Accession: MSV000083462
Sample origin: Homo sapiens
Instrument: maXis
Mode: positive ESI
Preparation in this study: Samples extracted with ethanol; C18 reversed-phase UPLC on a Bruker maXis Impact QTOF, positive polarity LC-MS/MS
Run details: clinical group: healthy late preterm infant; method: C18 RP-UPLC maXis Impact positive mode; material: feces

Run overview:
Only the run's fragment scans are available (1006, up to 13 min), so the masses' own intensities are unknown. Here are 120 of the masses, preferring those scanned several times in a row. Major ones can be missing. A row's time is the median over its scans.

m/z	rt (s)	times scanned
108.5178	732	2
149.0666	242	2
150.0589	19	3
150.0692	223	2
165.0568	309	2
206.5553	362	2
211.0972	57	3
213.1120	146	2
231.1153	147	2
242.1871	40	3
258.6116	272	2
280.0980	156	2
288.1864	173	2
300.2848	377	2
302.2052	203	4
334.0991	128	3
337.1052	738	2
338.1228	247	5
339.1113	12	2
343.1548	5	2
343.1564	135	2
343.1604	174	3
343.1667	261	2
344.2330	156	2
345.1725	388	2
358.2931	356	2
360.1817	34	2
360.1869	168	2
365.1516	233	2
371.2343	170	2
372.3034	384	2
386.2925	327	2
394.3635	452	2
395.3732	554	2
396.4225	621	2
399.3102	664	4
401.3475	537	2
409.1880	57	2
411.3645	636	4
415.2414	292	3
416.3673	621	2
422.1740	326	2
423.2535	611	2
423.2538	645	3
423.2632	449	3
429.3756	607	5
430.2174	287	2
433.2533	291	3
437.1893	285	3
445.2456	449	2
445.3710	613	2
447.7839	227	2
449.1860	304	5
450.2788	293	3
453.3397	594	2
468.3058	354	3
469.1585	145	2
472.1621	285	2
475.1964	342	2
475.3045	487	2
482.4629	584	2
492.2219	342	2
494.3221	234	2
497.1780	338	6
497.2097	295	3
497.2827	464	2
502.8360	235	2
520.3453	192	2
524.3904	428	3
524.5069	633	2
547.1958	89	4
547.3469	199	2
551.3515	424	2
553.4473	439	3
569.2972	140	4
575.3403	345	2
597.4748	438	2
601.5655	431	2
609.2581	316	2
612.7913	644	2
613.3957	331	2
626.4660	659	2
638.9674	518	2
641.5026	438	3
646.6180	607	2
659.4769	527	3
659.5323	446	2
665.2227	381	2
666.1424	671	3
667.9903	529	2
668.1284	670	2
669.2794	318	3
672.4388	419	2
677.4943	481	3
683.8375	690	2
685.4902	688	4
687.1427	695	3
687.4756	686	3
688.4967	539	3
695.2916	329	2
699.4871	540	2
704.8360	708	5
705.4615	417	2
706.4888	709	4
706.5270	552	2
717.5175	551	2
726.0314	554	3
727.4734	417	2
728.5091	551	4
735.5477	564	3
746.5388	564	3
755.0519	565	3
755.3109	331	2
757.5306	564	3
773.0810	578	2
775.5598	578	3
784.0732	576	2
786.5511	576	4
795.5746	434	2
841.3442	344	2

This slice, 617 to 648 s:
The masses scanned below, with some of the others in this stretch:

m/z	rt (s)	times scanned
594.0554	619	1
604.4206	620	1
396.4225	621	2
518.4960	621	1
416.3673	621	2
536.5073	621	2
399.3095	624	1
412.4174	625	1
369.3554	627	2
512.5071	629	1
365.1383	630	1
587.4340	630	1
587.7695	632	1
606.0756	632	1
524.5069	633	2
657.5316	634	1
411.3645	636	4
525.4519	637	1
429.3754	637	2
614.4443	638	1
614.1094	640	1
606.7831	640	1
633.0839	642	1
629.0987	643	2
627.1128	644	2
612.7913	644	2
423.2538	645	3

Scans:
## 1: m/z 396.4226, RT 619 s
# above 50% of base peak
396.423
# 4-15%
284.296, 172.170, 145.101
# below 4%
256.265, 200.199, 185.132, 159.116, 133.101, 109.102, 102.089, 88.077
Tentative composition C26H54NO+.
Peak formulas, by exact mass: 396.423 C26H54NO+ (precursor); 284.296 C18H38NO+; 256.265 C16H34NO+; 172.170 C10H22NO+; 109.102 C8H13+; 88.077 C4H10NO+

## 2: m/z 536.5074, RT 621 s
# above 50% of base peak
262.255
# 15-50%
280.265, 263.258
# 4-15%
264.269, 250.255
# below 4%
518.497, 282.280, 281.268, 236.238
Tentatively the lipid Cer 34:2;O2 (C34H65NO3, [M+H]+).
Peak formulas, by exact mass: 280.265 C18H34NO+; 264.269 C18H34N+; 262.255 C18H32N+; 250.255 C17H32N+

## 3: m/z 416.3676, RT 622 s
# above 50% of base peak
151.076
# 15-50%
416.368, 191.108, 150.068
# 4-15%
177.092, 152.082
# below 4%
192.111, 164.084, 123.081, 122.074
Tentative formulas, best first: C24H51NO2P+ 0.39. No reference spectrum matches.

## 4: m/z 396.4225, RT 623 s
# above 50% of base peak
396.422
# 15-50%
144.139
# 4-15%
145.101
Likely N-octadecyloctanamide, CCCCCCCCCCCCCCCCCCNC(=O)CCCCCCC or a close isomer (C26H53NO, [M+H]+). Likely class: Fatty Acyls. A better scan would help confirm this.
Peak formulas, by exact mass: 396.422 C26H54NO+ (precursor); 144.139 C8H18NO+

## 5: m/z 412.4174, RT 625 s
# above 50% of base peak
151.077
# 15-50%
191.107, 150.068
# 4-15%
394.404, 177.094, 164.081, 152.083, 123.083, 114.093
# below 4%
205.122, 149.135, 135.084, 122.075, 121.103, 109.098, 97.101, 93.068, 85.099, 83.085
C26H54NO2+ fits the precursor's mass; [M+H]+ of C26H53NO2. Structure not assigned.
Peak formulas, by exact mass: 394.404 C26H52NO+; 114.093 C6H12NO+

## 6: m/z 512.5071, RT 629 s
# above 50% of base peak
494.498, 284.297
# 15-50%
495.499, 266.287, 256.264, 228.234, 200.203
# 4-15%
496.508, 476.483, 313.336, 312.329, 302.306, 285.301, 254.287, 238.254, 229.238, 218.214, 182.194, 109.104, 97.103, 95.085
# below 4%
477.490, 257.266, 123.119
[M+H]+ of C32H65NO3. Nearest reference: Cer 32:0;O2; the fit is partial. Belongs to ceramide.
Peak formulas, by exact mass: 494.498 C32H64NO2+; 476.483 C32H62NO+; 302.306 C18H40NO2+; 284.297 C18H38NO+; 266.287 C18H36N+; 256.264 C16H34NO+; 254.287 C17H36N+; 238.254 C16H32N+; 228.234 C14H30NO+; 95.085 C7H11+

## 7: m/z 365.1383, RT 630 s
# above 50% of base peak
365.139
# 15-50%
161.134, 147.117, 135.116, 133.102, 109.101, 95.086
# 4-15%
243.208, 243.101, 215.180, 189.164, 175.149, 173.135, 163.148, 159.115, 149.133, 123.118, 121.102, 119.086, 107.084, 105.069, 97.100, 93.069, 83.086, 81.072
Tentative composition C20H22NaO5+.
Chance of each structure for C20H22O5 [M+Na]+: Di(propylene glycol) dibenzoate, CC(COCC(C)OC(=O)c1ccccc1)OC(=O)c1ccccc1 0.14; (5-benzoyloxy-3-hydroxy-3-methylpentyl) benzoate, CC(O)(CCOC(=O)c1ccccc1)CCOC(=O)c1ccccc1 0.04; something else 0.82
Peak formulas, by exact mass: 365.139 C20H22NaO5+ (precursor); 175.149 C13H19+; 161.134 C12H17+; 149.133 C11H17+; 147.117 C11H15+; 133.102 C10H13+; 123.118 C9H15+; 121.102 C9H13+; 119.086 C9H11+; 109.101 C8H13+; 95.086 C7H11+; 93.069 C7H9+; 83.086 C6H11+

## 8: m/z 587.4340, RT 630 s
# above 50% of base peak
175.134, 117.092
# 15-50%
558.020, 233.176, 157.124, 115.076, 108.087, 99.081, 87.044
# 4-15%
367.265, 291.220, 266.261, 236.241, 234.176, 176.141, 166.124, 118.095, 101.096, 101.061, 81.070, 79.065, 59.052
Low-mass fragments fit 166.124 C10H16NO+, 87.044 C4H7O2+, 81.070 C6H9+. No formula scored well. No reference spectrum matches.

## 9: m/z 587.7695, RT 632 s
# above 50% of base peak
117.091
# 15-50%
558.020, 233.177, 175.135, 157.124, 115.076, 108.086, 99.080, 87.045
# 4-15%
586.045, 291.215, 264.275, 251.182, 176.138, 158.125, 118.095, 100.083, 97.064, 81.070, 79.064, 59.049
Low-mass fragments fit 87.045 C4H7O2+, 59.049 C3H7O+. No formula scored well. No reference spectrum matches.

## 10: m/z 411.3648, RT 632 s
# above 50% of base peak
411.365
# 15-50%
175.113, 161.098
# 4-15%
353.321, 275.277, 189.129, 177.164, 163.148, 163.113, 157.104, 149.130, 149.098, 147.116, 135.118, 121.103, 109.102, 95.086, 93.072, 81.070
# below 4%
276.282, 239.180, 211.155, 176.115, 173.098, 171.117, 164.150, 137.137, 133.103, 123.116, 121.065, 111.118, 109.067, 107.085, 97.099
Composition C29H47O+; not identified further. Likely class: Steroids and steroid derivatives.
Chance of each structure for C29H46O [M+H]+: Stigmasta-4,6-dien-3-one, CCC(CCC(C)C1CCC2C3C=CC4=CC(=O)CCC4(C)C3CCC12C)C(C)C 0.36; Stigmasta-3,5-dien-7-one, CCC(CCC(C)C1CCC2C3C(=O)C=C4C=CCCC4(C)C3CCC12C)C(C)C 0.06; something else 0.58
Peak formulas, by exact mass: 411.365 C29H47O+ (precursor); 353.321 C26H41+; 239.180 C18H23+; 189.129 C13H17O+; 177.164 C13H21+; 175.113 C12H15O+; 173.098 C12H13O+; 171.117 C13H15+; 163.148 C12H19+; 163.113 C11H15O+; 161.098 C11H13O+; 149.098 C10H13O+; 135.118 C10H15+; 133.103 C10H13+; 123.116 C9H15+; 121.103 C9H13+; 121.065 C8H9O+; 111.118 C8H15+; 109.102 C8H13+; 107.085 C8H11+; 95.086 C7H11+; 81.070 C6H9+

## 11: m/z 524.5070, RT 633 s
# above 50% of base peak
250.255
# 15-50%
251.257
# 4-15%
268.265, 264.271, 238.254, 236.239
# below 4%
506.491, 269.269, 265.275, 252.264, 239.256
C33H66NO3+; most likely C33H65NO3 as [M+H]+. No structure assigned. Likely class: Sphingolipids.
Peak formulas, by exact mass: 268.265 C17H34NO+; 264.271 C18H34N+; 250.255 C17H32N+; 238.254 C16H32N+; 236.239 C16H30N+

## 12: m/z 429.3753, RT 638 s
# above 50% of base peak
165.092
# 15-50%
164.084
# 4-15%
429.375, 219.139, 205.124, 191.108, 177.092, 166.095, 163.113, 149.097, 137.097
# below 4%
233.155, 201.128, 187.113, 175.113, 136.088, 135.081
C29H49O2+; most likely C29H48O2 as [M+H]+. No structure assigned. Likely class: Prenol lipids.
Peak formulas, by exact mass: 429.375 C29H49O2+ (precursor); 219.139 C14H19O2+; 205.124 C13H17O2+; 191.108 C12H15O2+; 177.092 C11H13O2+; 165.092 C10H13O2+; 163.113 C11H15O+; 149.097 C10H13O+; 137.097 C9H13O+

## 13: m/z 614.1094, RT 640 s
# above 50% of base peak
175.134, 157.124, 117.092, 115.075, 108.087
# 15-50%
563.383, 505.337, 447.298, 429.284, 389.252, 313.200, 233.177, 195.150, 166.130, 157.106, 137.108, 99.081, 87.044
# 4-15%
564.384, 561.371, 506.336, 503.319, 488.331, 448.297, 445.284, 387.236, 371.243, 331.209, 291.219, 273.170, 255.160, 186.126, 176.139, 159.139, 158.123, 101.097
Low-mass fragments fit 157.124 C9H17O2+, 87.044 C4H7O2+. No formula scored well. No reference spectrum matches.

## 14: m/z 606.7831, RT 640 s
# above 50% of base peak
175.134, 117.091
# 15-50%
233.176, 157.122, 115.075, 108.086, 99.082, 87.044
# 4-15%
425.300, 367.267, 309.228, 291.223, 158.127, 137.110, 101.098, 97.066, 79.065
Low-mass fragments fit 101.098 C6H13O+, 87.044 C4H7O2+. No formula scored well. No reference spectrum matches.

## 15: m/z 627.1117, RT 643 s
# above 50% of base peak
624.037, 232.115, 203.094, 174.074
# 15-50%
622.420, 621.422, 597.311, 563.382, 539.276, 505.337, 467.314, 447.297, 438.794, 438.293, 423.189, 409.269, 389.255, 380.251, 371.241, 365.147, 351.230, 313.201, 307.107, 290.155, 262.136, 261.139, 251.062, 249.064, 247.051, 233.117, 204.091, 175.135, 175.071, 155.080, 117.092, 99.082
Low-mass fragments fit 99.082 C6H11O+. No formula scored well. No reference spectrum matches.

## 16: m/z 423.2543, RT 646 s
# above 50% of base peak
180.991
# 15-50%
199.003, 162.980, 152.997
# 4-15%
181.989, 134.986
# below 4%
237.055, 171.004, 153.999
[M+H]+ of C20H39O7P; best candidate, uncertain: dibutyl 2-dibutoxyphosphorylbutanedioate, CCCCOC(=O)CC(C(=O)OCCCC)P(=O)(OCCCC)OCCCC. A better scan would help confirm this.
Chance of each structure for C20H39O7P [M+H]+: dibutyl 2-dibutoxyphosphorylbutanedioate, CCCCOC(=O)CC(C(=O)OCCCC)P(=O)(OCCCC)OCCCC 0.58; something else 0.42
Peak formulas, by exact mass: 180.991 C4H6O6P+; 162.980 C4H4O5P+; 152.997 C3H6O5P+; 134.986 C3H4O4P+

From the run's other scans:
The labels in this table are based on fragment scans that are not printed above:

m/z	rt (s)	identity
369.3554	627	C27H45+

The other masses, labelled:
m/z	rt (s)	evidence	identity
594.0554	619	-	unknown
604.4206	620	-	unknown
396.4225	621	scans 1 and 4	likely N-octadecyloctanamide or an isomer, C26H53NO [M+H]+
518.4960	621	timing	probably [M+H-H2O]+ of the molecule that gives 536.5073 (tentatively Cer 34:2;O2)
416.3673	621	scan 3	unknown
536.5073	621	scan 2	tentatively Cer 34:2;O2, C34H65NO3 [M+H]+
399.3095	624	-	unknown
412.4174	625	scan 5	probably C26H53NO2 [M+H]+
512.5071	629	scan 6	tentatively Cer 32:0;O2 or an isomer, C32H65NO3 [M+H]+
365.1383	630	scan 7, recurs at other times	tentatively C20H22NaO5+ (perhaps background, or a peak's tail)
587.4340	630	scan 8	unknown
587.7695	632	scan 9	unknown
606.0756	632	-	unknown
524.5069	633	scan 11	probably C33H65NO3 [M+H]+
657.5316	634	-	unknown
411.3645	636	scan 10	C29H47O+
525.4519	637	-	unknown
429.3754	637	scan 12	probably C29H48O2 [M+H]+
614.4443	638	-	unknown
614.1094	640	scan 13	unknown
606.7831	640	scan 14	unknown
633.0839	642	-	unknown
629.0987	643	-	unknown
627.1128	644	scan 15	unknown
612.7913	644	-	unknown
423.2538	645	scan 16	tentatively dibutyl 2-dibutoxyphosphorylbutanedioate, C20H39O7P [M+H]+, usually a lab contaminant

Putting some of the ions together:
- At 621 s, 2 masses probably come from one molecule, tentatively Cer 34:2;O2 (C34H65NO3): 536.5073 [M+H]+ and 518.4960 [M+H-H2O]+.